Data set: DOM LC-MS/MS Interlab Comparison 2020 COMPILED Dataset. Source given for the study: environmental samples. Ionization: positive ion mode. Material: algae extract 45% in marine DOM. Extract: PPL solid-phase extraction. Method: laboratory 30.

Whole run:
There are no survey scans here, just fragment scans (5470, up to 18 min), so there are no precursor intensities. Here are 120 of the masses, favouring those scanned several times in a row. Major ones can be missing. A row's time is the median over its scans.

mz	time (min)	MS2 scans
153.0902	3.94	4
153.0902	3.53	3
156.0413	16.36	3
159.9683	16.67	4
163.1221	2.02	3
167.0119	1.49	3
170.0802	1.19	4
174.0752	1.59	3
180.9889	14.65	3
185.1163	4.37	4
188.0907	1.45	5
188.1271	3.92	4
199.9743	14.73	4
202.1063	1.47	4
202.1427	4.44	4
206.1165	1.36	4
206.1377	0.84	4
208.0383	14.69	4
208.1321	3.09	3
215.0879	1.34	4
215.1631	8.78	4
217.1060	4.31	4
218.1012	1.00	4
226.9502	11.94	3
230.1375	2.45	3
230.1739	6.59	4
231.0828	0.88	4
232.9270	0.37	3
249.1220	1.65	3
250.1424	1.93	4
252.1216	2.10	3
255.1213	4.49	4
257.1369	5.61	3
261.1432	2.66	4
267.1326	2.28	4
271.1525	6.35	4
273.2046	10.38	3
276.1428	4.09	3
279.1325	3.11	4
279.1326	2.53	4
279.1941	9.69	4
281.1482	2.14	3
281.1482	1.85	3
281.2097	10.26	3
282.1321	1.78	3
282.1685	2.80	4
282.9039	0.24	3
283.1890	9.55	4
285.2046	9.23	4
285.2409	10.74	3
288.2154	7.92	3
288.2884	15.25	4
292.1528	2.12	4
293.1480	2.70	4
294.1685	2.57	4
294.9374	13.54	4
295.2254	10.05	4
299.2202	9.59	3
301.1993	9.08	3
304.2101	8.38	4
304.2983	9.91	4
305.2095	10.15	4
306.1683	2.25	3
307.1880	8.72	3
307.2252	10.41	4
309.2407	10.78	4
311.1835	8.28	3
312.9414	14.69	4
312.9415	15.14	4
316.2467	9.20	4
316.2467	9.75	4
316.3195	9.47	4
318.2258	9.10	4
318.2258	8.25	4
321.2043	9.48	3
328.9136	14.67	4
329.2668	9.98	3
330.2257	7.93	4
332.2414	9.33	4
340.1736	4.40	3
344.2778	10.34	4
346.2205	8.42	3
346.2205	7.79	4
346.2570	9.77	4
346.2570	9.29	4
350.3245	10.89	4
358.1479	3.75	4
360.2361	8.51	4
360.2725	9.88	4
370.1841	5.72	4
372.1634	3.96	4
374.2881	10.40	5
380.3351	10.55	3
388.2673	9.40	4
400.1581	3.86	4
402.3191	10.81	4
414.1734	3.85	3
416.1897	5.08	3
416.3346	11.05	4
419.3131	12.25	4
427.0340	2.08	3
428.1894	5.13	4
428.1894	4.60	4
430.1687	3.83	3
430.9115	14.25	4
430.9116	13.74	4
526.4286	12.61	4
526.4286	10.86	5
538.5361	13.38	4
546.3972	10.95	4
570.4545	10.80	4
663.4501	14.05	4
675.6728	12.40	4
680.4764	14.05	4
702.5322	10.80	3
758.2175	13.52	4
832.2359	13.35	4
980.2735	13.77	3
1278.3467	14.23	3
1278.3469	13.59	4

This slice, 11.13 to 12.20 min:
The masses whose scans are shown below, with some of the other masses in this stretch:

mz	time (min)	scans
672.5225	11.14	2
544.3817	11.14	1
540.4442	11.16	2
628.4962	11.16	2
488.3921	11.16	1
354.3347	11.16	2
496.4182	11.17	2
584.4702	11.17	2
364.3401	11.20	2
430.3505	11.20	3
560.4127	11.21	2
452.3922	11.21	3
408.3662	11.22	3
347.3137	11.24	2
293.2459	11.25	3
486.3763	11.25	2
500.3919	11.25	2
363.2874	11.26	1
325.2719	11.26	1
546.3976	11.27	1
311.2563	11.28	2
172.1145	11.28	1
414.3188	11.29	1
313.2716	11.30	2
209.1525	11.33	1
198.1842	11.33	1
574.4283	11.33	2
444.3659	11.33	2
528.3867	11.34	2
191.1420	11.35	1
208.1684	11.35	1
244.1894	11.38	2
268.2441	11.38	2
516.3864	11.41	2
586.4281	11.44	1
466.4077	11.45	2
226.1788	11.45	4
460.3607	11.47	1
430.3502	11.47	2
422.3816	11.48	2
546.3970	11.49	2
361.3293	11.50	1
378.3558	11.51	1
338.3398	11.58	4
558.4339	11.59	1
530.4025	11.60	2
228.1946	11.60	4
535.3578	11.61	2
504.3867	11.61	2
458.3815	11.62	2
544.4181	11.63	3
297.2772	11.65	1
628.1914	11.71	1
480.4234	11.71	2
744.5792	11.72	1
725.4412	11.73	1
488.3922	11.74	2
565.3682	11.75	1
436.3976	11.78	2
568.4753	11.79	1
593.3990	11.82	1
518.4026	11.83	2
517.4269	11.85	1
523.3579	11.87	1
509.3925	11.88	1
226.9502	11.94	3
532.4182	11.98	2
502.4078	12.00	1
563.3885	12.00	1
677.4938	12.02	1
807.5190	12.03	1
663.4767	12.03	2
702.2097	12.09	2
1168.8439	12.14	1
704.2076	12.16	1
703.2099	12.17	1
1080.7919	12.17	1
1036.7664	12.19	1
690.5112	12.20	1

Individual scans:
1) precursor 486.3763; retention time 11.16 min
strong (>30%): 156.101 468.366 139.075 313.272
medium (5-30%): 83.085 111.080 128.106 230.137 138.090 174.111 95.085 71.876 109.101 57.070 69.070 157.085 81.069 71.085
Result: C27H52NO6+; most likely C27H51NO6 as [M+H]+. No structure assigned. Class: Glycerolipids.
Peak formulas, by exact mass:
  57.070 = C4H9+
  69.070 = C5H9+
  71.085 = C5H11+
  81.069 = C6H9+
  83.085 = C6H11+
  95.085 = C7H11+
  109.101 = C8H13+
  111.080 = C7H11O+
  128.106 = C7H14NO+
  138.090 = C8H12NO+
  139.075 = C8H11O2+
  156.101 = C8H14NO2+
  157.085 = C8H13O3+
  174.111 = C8H16NO3+
  230.137 = C11H20NO4+
  313.272 = C19H37O3+
  468.366 = C27H50NO5+ (loss of H2O)

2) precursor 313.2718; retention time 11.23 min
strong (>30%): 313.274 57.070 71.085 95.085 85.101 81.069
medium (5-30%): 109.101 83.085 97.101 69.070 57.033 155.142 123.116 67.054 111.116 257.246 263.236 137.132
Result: Composition C19H37O3+; not identified further. Class: Glycerolipids. Possibly formed in the source.
Peak formulas, by exact mass:
  57.033 = C3H5O+
  57.070 = C4H9+
  67.054 = C5H7+
  69.070 = C5H9+
  71.085 = C5H11+
  81.069 = C6H9+
  83.085 = C6H11+
  85.101 = C6H13+
  95.085 = C7H11+
  97.101 = C7H13+
  109.101 = C8H13+
  111.116 = C8H15+
  123.116 = C9H15+
  137.132 = C10H17+
  155.142 = C10H19O+
  257.246 = C16H33O2+ (loss of C3H4O)
  263.236 = C18H31O+
  313.274 = C19H37O3+ precursor

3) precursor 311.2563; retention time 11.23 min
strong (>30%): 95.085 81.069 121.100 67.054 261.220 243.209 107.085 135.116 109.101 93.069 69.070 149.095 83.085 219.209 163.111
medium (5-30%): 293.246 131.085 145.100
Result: Composition C19H35O3+; not identified further. Class: Fatty Acyls.
Peak formulas, by exact mass:
  67.054 = C5H7+
  69.070 = C5H9+
  81.069 = C6H9+
  83.085 = C6H11+
  93.069 = C7H9+
  95.085 = C7H11+
  107.085 = C8H11+
  109.101 = C8H13+
  121.100 = C9H13+
  131.085 = C10H11+
  135.116 = C10H15+
  145.100 = C11H13+
  149.095 = C10H13O+
  163.111 = C11H15O+
  219.209 = C16H27+ (loss of C3H8O3)
  243.209 = C18H27+
  261.220 = C18H29O+
  293.246 = C19H33O2+ (loss of H2O)

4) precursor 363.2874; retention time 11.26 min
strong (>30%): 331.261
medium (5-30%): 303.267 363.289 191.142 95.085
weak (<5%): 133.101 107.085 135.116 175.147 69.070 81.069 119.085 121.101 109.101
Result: Composition C23H39O3+; not identified further.
Peak formulas, by exact mass:
  95.085 = C7H11+
  107.085 = C8H11+
  133.101 = C10H13+
  191.142 = C13H19O+
  303.267 = C21H35O+ (loss of C2H4O2)
  331.261 = C22H35O2+ (loss of CH4O)
  363.289 = C23H39O3+ precursor

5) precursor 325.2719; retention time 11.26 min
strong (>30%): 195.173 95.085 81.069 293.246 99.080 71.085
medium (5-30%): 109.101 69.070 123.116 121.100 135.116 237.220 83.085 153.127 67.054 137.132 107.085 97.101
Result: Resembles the [M+H-H2O]+ spectrum of FA 18:1;O methyl ester (m/z 295.2632); the precursor differs by +CH2O. That gives C20H37O3+. Treat the relationship as a lead only.
Peak formulas, by exact mass:
  67.054 = C5H7+
  69.070 = C5H9+
  71.085 = C5H11+
  81.069 = C6H9+
  83.085 = C6H11+
  95.085 = C7H11+
  97.101 = C7H13+
  99.080 = C6H11O+
  107.085 = C8H11+
  109.101 = C8H13+
  121.100 = C9H13+
  123.116 = C9H15+
  135.116 = C10H15+
  137.132 = C10H17+
  153.127 = C10H17O+
  195.173 = C13H23O+
  293.246 = C19H33O2+ (loss of CH4O)

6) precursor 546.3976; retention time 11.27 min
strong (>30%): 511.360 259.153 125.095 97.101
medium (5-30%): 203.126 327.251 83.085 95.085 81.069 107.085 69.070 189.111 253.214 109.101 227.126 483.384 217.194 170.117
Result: C29H56NO8+; most likely C29H52O8 as [M+NH4]+. No structure assigned.
Peak formulas, by exact mass:
  69.070 = C5H9+
  81.069 = C6H9+
  83.085 = C6H11+
  95.085 = C7H11+
  97.101 = C7H13+
  107.085 = C8H11+
  109.101 = C8H13+
  125.095 = C8H13O+
  170.117 = C9H16NO2+
  189.111 = C9H17O4+
  203.126 = C10H19O4+
  217.194 = C16H25+
  227.126 = C12H19O4+
  253.214 = C16H29O2+
  259.153 = C13H23O5+
  327.251 = C19H35O4+
  511.360 = C29H51O7+ (loss of H2O + NH3)

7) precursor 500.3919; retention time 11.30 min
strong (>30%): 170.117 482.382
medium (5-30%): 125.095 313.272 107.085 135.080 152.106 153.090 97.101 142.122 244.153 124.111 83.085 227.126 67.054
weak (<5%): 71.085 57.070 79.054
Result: C28H54NO6+; most likely C28H53NO6 as [M+H]+. No structure assigned. Class: Glycerolipids.
Peak formulas, by exact mass:
  57.070 = C4H9+
  67.054 = C5H7+
  71.085 = C5H11+
  79.054 = C6H7+
  83.085 = C6H11+
  97.101 = C7H13+
  107.085 = C8H11+
  124.111 = C8H14N+
  125.095 = C8H13O+
  135.080 = C9H11O+
  142.122 = C8H16NO+
  152.106 = C9H14NO+
  153.090 = C9H13O2+
  170.117 = C9H16NO2+
  227.126 = C12H19O4+
  244.153 = C12H22NO4+
  313.272 = C19H37O3+
  482.382 = C28H52NO5+ (loss of H2O)

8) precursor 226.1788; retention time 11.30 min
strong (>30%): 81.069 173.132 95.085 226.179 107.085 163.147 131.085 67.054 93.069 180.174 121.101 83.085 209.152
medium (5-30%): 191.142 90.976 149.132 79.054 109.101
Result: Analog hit: Brassylic acid | O=C(O)CCCCCCCCCCCC(=O)O | [M+H-H2O]+ | delta -0.9840 | +HN -O. That gives C13H24NO2+. Most simply O replaced by NH (such as acid to amide), position undetermined. The formula is firmer than the structure.
Peak formulas, by exact mass:
  79.054 = C6H7+
  81.069 = C6H9+
  83.085 = C6H11+
  93.069 = C7H9+
  95.085 = C7H11+
  107.085 = C8H11+
  109.101 = C8H13+
  121.101 = C9H13+
  131.085 = C10H11+
  149.132 = C11H17+ (loss of C2H7NO2)
  163.147 = C12H19+ (loss of CH5NO2)
  173.132 = C13H17+ (loss of 2 H2O + NH3)
  180.174 = C12H22N+ (loss of CH2O2)
  191.142 = C13H19O+ (loss of H2O + NH3)
  209.152 = C13H21O2+ (loss of NH3)
  226.179 = C13H24NO2+ precursor

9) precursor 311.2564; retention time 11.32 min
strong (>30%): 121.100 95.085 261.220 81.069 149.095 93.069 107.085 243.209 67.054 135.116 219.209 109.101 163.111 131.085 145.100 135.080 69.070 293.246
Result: Composition C19H35O3+; not identified further. Possibly formed in the source.
Peak formulas, by exact mass:
  67.054 = C5H7+
  69.070 = C5H9+
  81.069 = C6H9+
  93.069 = C7H9+
  95.085 = C7H11+
  107.085 = C8H11+
  109.101 = C8H13+
  121.100 = C9H13+
  131.085 = C10H11+
  135.080 = C9H11O+
  135.116 = C10H15+
  145.100 = C11H13+
  149.095 = C10H13O+
  163.111 = C11H15O+
  219.209 = C16H27+ (loss of C3H8O3)
  243.209 = C18H27+
  261.220 = C18H29O+
  293.246 = C19H33O2+ (loss of H2O)

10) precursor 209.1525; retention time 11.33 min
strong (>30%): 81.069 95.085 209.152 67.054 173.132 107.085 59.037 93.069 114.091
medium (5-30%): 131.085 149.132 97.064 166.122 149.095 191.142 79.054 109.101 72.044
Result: Composition C13H21O2+; not identified further.
Peak formulas, by exact mass:
  67.054 = C5H7+
  79.054 = C6H7+
  81.069 = C6H9+
  93.069 = C7H9+
  95.085 = C7H11+
  97.064 = C6H9O+
  107.085 = C8H11+
  109.101 = C8H13+
  131.085 = C10H11+
  149.095 = C10H13O+ (loss of C3H8O)
  149.132 = C11H17+ (loss of C2H4O2)
  173.132 = C13H17+ (loss of 2 H2O)
  191.142 = C13H19O+ (loss of H2O)
  209.152 = C13H21O2+ precursor

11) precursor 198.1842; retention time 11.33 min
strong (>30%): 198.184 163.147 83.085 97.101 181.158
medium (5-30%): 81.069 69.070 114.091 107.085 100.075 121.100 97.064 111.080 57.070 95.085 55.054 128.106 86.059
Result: Composition C12H24NO+; not identified further. Possibly formed in the source.
Peak formulas, by exact mass:
  55.054 = C4H7+
  57.070 = C4H9+
  69.070 = C5H9+
  81.069 = C6H9+
  83.085 = C6H11+
  86.059 = C4H8NO+
  95.085 = C7H11+
  97.064 = C6H9O+
  97.101 = C7H13+
  100.075 = C5H10NO+ (loss of C7H14)
  107.085 = C8H11+
  111.080 = C7H11O+ (loss of C5H13N)
  114.091 = C6H12NO+ (loss of C6H12)
  121.100 = C9H13+
  128.106 = C7H14NO+ (loss of C5H10)
  163.147 = C12H19+ (loss of H2O + NH3)
  181.158 = C12H21O+ (loss of NH3)
  198.184 = C12H24NO+ precursor

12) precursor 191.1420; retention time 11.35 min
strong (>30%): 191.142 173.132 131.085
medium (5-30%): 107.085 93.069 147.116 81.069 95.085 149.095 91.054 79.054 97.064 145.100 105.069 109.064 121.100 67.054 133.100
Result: Composition C13H19O+; not identified further.
Peak formulas, by exact mass:
  67.054 = C5H7+
  79.054 = C6H7+
  81.069 = C6H9+
  91.054 = C7H7+
  93.069 = C7H9+ (loss of C6H10O)
  95.085 = C7H11+ (loss of C6H8O)
  97.064 = C6H9O+ (loss of C7H10)
  105.069 = C8H9+ (loss of C5H10O)
  107.085 = C8H11+ (loss of C5H8O)
  109.064 = C7H9O+ (loss of C6H10)
  121.100 = C9H13+ (loss of C4H6O)
  131.085 = C10H11+ (loss of C3H8O)
  133.100 = C10H13+ (loss of C3H6O)
  145.100 = C11H13+ (loss of C2H6O)
  147.116 = C11H15+ (loss of C2H4O)
  149.095 = C10H13O+ (loss of C3H6)
  173.132 = C13H17+ (loss of H2O)
  191.142 = C13H19O+ precursor

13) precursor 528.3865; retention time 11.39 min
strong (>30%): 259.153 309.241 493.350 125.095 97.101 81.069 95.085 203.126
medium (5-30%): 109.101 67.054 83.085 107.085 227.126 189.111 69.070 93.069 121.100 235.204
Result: C29H54NO7+; most likely C29H50O7 as [M+NH4]+. No structure assigned.
Peak formulas, by exact mass:
  67.054 = C5H7+
  69.070 = C5H9+
  81.069 = C6H9+
  83.085 = C6H11+
  93.069 = C7H9+
  95.085 = C7H11+
  97.101 = C7H13+
  107.085 = C8H11+
  109.101 = C8H13+
  121.100 = C9H13+
  125.095 = C8H13O+
  189.111 = C9H17O4+
  203.126 = C10H19O4+
  227.126 = C12H19O4+
  235.204 = C16H27O+
  259.153 = C13H23O5+
  309.241 = C19H33O3+
  493.350 = C29H49O6+ (loss of H2O + NH3)
Chance of each structure for C29H50O7 [M+NH4]+:
  0.10 CCCC=CCC=CCCCCCCCC(=O)OC(CO)COC(=O)CCCCCCCC(=O)OC (in silico)
  0.03 CCCC=CCC=CCCCCCCCC(=O)OCC(CO)OC(=O)CCCCCCCC(=O)OC (in silico)
  0.87 something else

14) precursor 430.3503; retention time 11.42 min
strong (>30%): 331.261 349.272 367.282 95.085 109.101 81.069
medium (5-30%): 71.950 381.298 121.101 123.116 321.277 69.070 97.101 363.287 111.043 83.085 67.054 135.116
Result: C24H48NO5+; most likely C24H44O5 as [M+NH4]+. No structure assigned.
Peak formulas, by exact mass:
  67.054 = C5H7+
  69.070 = C5H9+
  81.069 = C6H9+
  83.085 = C6H11+
  95.085 = C7H11+
  97.101 = C7H13+
  109.101 = C8H13+
  111.043 = C6H7O2+
  121.101 = C9H13+
  123.116 = C9H15+
  135.116 = C10H15+
  321.277 = C21H37O2+
  331.261 = C22H35O2+
  349.272 = C22H37O3+
  363.287 = C23H39O3+
  367.282 = C22H39O4+
  381.298 = C23H41O4+
Chance of each structure for C24H44O5 [M+NH4]+:
  0.17 CCCCCCCCCCCCCCCCC1(OC)C=CC(CC(=O)OC)OO1
  0.83 something else

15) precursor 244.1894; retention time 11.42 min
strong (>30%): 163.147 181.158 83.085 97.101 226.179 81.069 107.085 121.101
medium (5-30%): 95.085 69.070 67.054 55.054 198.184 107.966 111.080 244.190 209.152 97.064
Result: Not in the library, but it fragments like Brassylic acid (O=C(O)CCCCCCCCCCCC(=O)O) offset by -0.9840 = +HN -O. Formula C13H25NO3, [M+H]+. Most simply O replaced by NH (such as acid to amide), position undetermined. The formula is firmer than the structure.
Peak formulas, by exact mass:
  55.054 = C4H7+
  67.054 = C5H7+
  69.070 = C5H9+
  81.069 = C6H9+
  83.085 = C6H11+
  95.085 = C7H11+
  97.064 = C6H9O+
  97.101 = C7H13+
  107.085 = C8H11+
  111.080 = C7H11O+
  121.101 = C9H13+
  163.147 = C12H19+
  181.158 = C12H21O+ (loss of CH5NO2)
  198.184 = C12H24NO+ (loss of CH2O2)
  209.152 = C13H21O2+ (loss of H2O + NH3)
  226.179 = C13H24NO2+ (loss of H2O)
  244.190 = C13H26NO3+ precursor

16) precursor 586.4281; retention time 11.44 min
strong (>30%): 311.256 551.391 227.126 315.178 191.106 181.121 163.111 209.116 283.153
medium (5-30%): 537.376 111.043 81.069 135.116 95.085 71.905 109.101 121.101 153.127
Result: C32H60NO8+; most likely C32H56O8 as [M+NH4]+. No structure assigned. Class: Glycerolipids.
Peak formulas, by exact mass:
  81.069 = C6H9+
  95.085 = C7H11+
  109.101 = C8H13+
  111.043 = C6H7O2+
  121.101 = C9H13+
  135.116 = C10H15+
  153.127 = C10H17O+
  163.111 = C11H15O+
  181.121 = C11H17O2+
  191.106 = C12H15O2+
  209.116 = C12H17O3+
  227.126 = C12H19O4+
  283.153 = C15H23O5+
  311.256 = C19H35O3+
  315.178 = C16H27O6+
  537.376 = C31H53O7+
  551.391 = C32H55O7+ (loss of H2O + NH3)

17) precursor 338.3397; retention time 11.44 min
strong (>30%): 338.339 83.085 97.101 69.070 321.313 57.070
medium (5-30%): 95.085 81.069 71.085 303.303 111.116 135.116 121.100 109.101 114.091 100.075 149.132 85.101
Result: Composition C22H44NO+; not identified further. Class: Fatty Acyls.
Peak formulas, by exact mass:
  57.070 = C4H9+
  69.070 = C5H9+
  71.085 = C5H11+
  81.069 = C6H9+
  83.085 = C6H11+
  85.101 = C6H13+
  95.085 = C7H11+
  97.101 = C7H13+
  100.075 = C5H10NO+
  109.101 = C8H13+
  111.116 = C8H15+
  114.091 = C6H12NO+
  121.100 = C9H13+
  135.116 = C10H15+
  149.132 = C11H17+
  303.303 = C22H39+ (loss of H2O + NH3)
  321.313 = C22H41O+ (loss of NH3)
  338.339 = C22H44NO+ precursor

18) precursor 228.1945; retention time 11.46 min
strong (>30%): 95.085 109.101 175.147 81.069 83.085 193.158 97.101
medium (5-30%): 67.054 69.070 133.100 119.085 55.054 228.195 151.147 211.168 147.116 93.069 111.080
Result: Composition C13H26NO2+; not identified further. Class: Fatty Acyls.
Peak formulas, by exact mass:
  55.054 = C4H7+
  67.054 = C5H7+
  69.070 = C5H9+
  81.069 = C6H9+
  83.085 = C6H11+
  93.069 = C7H9+
  95.085 = C7H11+
  97.101 = C7H13+
  109.101 = C8H13+
  111.080 = C7H11O+
  119.085 = C9H11+
  133.100 = C10H13+
  147.116 = C11H15+
  151.147 = C11H19+ (loss of C2H7NO2)
  175.147 = C13H19+ (loss of 2 H2O + NH3)
  193.158 = C13H21O+ (loss of H2O + NH3)
  211.168 = C13H23O2+ (loss of NH3)
  228.195 = C13H26NO2+ precursor

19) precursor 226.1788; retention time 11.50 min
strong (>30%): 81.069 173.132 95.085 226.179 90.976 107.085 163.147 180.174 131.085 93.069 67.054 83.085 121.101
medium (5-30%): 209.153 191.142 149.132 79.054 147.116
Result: Level 3: related to the [M+H-H2O]+ ion of Brassylic acid, O=C(O)CCCCCCCCCCCC(=O)O, with +HN -O (-0.9840 Da). That gives C13H24NO2+. Likely change: O replaced by NH (such as acid to amide). The formula is firmer than the structure.
Peak formulas, by exact mass:
  79.054 = C6H7+
  81.069 = C6H9+
  83.085 = C6H11+
  93.069 = C7H9+
  95.085 = C7H11+
  107.085 = C8H11+
  121.101 = C9H13+
  131.085 = C10H11+
  147.116 = C11H15+
  149.132 = C11H17+ (loss of C2H7NO2)
  163.147 = C12H19+ (loss of CH5NO2)
  173.132 = C13H17+ (loss of 2 H2O + NH3)
  180.174 = C12H22N+ (loss of CH2O2)
  191.142 = C13H19O+ (loss of H2O + NH3)
  209.153 = C13H21O2+ (loss of NH3)
  226.179 = C13H24NO2+ precursor

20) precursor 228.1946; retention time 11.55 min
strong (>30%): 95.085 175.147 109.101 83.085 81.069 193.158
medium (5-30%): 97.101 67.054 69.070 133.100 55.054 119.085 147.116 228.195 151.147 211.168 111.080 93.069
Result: Composition C13H26NO2+; not identified further. Class: Fatty Acyls.
Peak formulas, by exact mass:
  55.054 = C4H7+
  67.054 = C5H7+
  69.070 = C5H9+
  81.069 = C6H9+
  83.085 = C6H11+
  93.069 = C7H9+
  95.085 = C7H11+
  97.101 = C7H13+
  109.101 = C8H13+
  111.080 = C7H11O+
  119.085 = C9H11+
  133.100 = C10H13+
  147.116 = C11H15+
  151.147 = C11H19+ (loss of C2H7NO2)
  175.147 = C13H19+ (loss of 2 H2O + NH3)
  193.158 = C13H21O+ (loss of H2O + NH3)
  211.168 = C13H23O2+ (loss of NH3)
  228.195 = C13H26NO2+ precursor

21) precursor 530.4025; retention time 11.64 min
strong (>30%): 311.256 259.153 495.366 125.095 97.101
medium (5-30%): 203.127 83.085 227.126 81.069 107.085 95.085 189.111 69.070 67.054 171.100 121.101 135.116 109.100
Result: C29H56NO7+; most likely C29H52O7 as [M+NH4]+. No structure assigned. Class: Glycerolipids.
Peak formulas, by exact mass:
  67.054 = C5H7+
  69.070 = C5H9+
  81.069 = C6H9+
  83.085 = C6H11+
  95.085 = C7H11+
  97.101 = C7H13+
  107.085 = C8H11+
  109.100 = C8H13+
  121.101 = C9H13+
  125.095 = C8H13O+
  135.116 = C10H15+
  171.100 = C9H15O3+
  189.111 = C9H17O4+
  203.127 = C10H19O4+
  227.126 = C12H19O4+
  259.153 = C13H23O5+
  311.256 = C19H35O3+
  495.366 = C29H51O6+ (loss of H2O + NH3)

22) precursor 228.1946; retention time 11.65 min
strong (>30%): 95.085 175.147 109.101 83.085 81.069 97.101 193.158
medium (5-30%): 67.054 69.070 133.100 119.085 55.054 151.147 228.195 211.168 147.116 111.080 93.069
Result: Composition C13H26NO2+; not identified further. Class: Fatty Acyls.
Peak formulas, by exact mass:
  55.054 = C4H7+
  67.054 = C5H7+
  69.070 = C5H9+
  81.069 = C6H9+
  83.085 = C6H11+
  93.069 = C7H9+
  95.085 = C7H11+
  97.101 = C7H13+
  109.101 = C8H13+
  111.080 = C7H11O+
  119.085 = C9H11+
  133.100 = C10H13+
  147.116 = C11H15+
  151.147 = C11H19+ (loss of C2H7NO2)
  175.147 = C13H19+ (loss of 2 H2O + NH3)
  193.158 = C13H21O+ (loss of H2O + NH3)
  211.168 = C13H23O2+ (loss of NH3)
  228.195 = C13H26NO2+ precursor

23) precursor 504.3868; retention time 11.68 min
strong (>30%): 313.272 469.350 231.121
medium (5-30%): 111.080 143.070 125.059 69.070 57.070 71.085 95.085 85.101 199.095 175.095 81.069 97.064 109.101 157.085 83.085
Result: C27H54NO7+; most likely C27H50O7 as [M+NH4]+. No structure assigned. Class: Glycerolipids.
Peak formulas, by exact mass:
  57.070 = C4H9+
  69.070 = C5H9+
  71.085 = C5H11+
  81.069 = C6H9+
  83.085 = C6H11+
  85.101 = C6H13+
  95.085 = C7H11+
  97.064 = C6H9O+
  109.101 = C8H13+
  111.080 = C7H11O+
  125.059 = C7H9O2+
  143.070 = C7H11O3+
  157.085 = C8H13O3+
  175.095 = C8H15O4+
  199.095 = C10H15O4+
  231.121 = C11H19O5+
  313.272 = C19H37O3+
  469.350 = C27H49O6+ (loss of H2O + NH3)

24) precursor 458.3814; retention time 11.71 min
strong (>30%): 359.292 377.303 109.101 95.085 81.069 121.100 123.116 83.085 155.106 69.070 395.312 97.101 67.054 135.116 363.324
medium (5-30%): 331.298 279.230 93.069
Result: Composition C26H52NO5+; not identified further.
Peak formulas, by exact mass:
  67.054 = C5H7+
  69.070 = C5H9+
  81.069 = C6H9+
  83.085 = C6H11+
  93.069 = C7H9+
  95.085 = C7H11+
  97.101 = C7H13+
  109.101 = C8H13+
  121.100 = C9H13+
  123.116 = C9H15+
  135.116 = C10H15+
  155.106 = C9H15O2+
  331.298 = C23H39O+
  359.292 = C24H39O2+
  363.324 = C24H43O2+
  377.303 = C24H41O3+

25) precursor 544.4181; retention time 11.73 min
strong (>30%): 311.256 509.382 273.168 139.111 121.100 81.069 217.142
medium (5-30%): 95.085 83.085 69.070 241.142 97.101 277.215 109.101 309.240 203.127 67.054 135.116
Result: Composition C30H58NO7+; not identified further. Class: Glycerolipids.
Peak formulas, by exact mass:
  67.054 = C5H7+
  69.070 = C5H9+
  81.069 = C6H9+
  83.085 = C6H11+
  95.085 = C7H11+
  97.101 = C7H13+
  109.101 = C8H13+
  121.100 = C9H13+
  135.116 = C10H15+
  139.111 = C9H15O+
  203.127 = C10H19O4+
  217.142 = C11H21O4+
  241.142 = C13H21O4+
  273.168 = C14H25O5+
  277.215 = C18H29O2+
  309.240 = C19H33O3+
  311.256 = C19H35O3+
  509.382 = C30H53O6+ (loss of H2O + NH3)

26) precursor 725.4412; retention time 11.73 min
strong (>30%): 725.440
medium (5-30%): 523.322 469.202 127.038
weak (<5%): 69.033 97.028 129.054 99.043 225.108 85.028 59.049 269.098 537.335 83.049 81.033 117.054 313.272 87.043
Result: By mass alone: 129.054 C6H9O3+, 127.038 C6H7O3+, 117.054 C5H9O3+, 99.043 C5H7O2+, 97.028 C5H5O2+, 87.043 C4H7O2+, 85.028 C4H5O2+, 83.049 C5H7O+, 81.033 C5H5O+, 69.033 C4H5O+, 59.049 C3H7O+. Ranked ion formulas (unconfirmed): C43H65O7S+ 0.17.

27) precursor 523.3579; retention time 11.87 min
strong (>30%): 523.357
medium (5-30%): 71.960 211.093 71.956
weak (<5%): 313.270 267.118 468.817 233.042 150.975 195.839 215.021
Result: Composition C28H52NaO7+; not identified further. Another ion of the same compound would help confirm this.

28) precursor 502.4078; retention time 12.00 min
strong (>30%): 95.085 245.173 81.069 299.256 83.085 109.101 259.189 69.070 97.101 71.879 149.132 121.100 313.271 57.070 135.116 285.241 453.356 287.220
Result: C28H56NO6+; most likely C28H52O6 as [M+NH4]+. No structure assigned.
Peak formulas, by exact mass:
  57.070 = C4H9+
  69.070 = C5H9+
  81.069 = C6H9+
  83.085 = C6H11+
  95.085 = C7H11+
  97.101 = C7H13+
  109.101 = C8H13+
  121.100 = C9H13+
  135.116 = C10H15+
  149.132 = C11H17+
  245.173 = C13H25O4+
  259.189 = C14H27O4+
  285.241 = C17H33O3+
  287.220 = C16H31O4+
  299.256 = C18H35O3+
  313.271 = C19H37O3+
  453.356 = C27H49O5+

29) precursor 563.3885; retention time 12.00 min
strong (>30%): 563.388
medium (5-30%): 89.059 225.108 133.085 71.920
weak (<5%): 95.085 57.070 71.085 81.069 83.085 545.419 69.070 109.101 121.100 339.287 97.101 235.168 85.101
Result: Tentative composition C31H56NaO7+. Another ion of the same compound would help confirm this.
Peak formulas, by exact mass:
  57.070 = C4H9+
  69.070 = C5H9+
  71.085 = C5H11+
  81.069 = C6H9+
  83.085 = C6H11+
  85.101 = C6H13+
  95.085 = C7H11+
  97.101 = C7H13+
  109.101 = C8H13+
  121.100 = C9H13+
  225.108 = C10H18NaO4+
  235.168 = C15H23O2+
  339.287 = C21H39O3+
  563.388 = C31H56NaO7+ precursor

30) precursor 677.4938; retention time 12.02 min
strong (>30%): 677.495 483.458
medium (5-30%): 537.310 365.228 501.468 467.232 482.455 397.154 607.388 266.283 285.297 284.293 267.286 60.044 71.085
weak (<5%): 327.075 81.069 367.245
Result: By mass alone: 81.069 C6H9+, 71.085 C5H11+, 60.044 C2H6NO+.

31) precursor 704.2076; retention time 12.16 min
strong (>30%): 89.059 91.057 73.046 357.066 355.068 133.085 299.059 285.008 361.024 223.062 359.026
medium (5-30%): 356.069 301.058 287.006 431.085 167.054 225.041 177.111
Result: By mass alone: 133.085 C6H13O3+, 89.059 C4H9O2+.

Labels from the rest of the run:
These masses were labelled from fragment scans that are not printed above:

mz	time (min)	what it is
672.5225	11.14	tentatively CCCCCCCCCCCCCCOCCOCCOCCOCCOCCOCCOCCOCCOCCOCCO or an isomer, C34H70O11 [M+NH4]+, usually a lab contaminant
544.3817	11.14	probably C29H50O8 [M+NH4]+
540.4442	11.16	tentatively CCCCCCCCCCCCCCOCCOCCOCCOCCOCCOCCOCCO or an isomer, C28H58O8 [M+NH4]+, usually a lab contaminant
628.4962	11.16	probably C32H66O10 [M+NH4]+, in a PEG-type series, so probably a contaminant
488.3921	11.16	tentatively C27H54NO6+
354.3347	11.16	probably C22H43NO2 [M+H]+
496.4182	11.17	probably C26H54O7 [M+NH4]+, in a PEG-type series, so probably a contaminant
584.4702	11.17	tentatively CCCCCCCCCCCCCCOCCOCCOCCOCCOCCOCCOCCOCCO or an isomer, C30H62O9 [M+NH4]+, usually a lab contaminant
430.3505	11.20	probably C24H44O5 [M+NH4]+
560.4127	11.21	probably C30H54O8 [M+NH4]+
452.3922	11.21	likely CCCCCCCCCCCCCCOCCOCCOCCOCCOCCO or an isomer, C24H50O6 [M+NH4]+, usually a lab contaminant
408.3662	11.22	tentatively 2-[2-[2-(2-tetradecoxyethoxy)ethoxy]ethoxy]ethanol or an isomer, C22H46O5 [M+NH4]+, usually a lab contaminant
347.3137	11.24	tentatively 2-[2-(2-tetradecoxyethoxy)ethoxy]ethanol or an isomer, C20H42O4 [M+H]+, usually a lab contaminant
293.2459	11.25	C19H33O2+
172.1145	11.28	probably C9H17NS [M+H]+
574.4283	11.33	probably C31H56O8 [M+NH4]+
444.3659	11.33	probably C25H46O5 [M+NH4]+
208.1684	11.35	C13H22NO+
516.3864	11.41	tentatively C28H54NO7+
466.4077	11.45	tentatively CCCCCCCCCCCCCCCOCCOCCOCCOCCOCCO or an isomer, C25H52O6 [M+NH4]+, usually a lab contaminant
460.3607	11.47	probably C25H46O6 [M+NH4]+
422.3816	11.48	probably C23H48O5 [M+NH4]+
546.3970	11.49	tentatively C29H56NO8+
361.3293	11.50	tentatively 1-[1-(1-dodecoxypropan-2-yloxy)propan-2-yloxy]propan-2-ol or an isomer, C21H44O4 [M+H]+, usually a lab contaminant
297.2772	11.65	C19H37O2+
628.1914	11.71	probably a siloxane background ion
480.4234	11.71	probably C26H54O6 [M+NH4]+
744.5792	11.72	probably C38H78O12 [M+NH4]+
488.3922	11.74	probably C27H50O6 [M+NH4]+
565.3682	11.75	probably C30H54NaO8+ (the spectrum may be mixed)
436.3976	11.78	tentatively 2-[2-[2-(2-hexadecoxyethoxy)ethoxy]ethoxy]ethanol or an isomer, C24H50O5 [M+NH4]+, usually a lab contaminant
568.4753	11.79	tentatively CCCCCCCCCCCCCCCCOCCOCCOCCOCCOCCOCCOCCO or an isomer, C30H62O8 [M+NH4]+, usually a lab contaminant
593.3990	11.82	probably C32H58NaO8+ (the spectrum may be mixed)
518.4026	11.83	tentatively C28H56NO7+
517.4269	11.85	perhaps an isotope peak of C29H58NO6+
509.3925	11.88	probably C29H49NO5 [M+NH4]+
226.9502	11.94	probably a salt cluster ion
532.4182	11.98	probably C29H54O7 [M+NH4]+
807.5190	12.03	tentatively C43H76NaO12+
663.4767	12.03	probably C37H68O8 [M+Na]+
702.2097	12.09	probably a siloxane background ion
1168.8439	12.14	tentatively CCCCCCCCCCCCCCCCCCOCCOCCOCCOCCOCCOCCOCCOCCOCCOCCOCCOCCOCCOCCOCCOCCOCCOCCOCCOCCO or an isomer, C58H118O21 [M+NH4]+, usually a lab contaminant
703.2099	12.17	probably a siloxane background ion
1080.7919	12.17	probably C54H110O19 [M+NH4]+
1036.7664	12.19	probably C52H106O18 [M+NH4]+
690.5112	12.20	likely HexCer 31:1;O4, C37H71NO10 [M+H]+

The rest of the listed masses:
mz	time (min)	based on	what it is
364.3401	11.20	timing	probably [M+NH4]+ of the molecule that gives 347.3137 (tentatively 2-[2-(2-tetradecoxyethoxy)ethoxy]ethanol or an isomer), usually a lab contaminant
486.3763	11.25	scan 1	probably C27H51NO6 [M+H]+
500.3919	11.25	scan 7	probably C28H53NO6 [M+H]+
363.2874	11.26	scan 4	C23H39O3+
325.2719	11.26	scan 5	C20H37O3+
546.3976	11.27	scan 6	probably C29H52O8 [M+NH4]+
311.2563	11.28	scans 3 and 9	C19H35O3+
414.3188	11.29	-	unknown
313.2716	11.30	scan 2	C19H37O3+
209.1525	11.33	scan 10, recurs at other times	C13H21O2+ (perhaps background, or a peak's tail)
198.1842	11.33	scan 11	C12H24NO+
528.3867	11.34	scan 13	probably C29H50O7 [M+NH4]+
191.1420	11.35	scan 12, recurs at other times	C13H19O+ (perhaps background, or a peak's tail)
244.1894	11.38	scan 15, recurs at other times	probably C13H25NO3 [M+H]+ (perhaps background, or a peak's tail)
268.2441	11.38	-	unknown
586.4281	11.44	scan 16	probably C32H56O8 [M+NH4]+
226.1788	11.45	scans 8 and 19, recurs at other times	C13H24NO2+ (perhaps background, or a peak's tail)
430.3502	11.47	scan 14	probably C24H44O5 [M+NH4]+
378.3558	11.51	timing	probably [M+NH4]+ of the molecule that gives 361.3293 (C21H44O4), usually a lab contaminant
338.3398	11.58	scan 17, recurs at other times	C22H44NO+ (perhaps background, or a peak's tail)
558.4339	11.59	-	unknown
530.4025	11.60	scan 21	probably C29H52O7 [M+NH4]+
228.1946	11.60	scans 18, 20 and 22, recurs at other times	C13H26NO2+ (perhaps background, or a peak's tail)
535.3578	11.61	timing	probably [M+Na]+ of the molecule that gives 530.4025 (C29H52O7)
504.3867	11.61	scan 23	probably C27H50O7 [M+NH4]+
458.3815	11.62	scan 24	C26H52NO5+
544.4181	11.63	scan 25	C30H58NO7+
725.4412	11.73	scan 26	unknown
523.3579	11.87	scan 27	probably C28H52NaO7+
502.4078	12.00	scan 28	probably C28H52O6 [M+NH4]+
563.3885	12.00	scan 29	tentatively C31H56NaO7+
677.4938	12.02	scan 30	unknown
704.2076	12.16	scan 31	unknown

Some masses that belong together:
- At 11.24 min, 2 masses probably come from one molecule, tentatively 2-[2-(2-tetradecoxyethoxy)ethoxy]ethanol or an isomer (C20H42O4), usually a lab contaminant: 347.3137 [M+H]+ and 364.3401 [M+NH4]+.
- At 11.50 min, 2 masses probably come from one molecule, tentatively 1-[1-(1-dodecoxypropan-2-yloxy)propan-2-yloxy]propan-2-ol or an isomer (C21H44O4), usually a lab contaminant: 361.3293 [M+H]+ and 378.3558 [M+NH4]+.
- At 11.60 min, 2 masses probably come from one molecule, C29H52O7: 530.4025 [M+NH4]+ and 535.3578 [M+Na]+.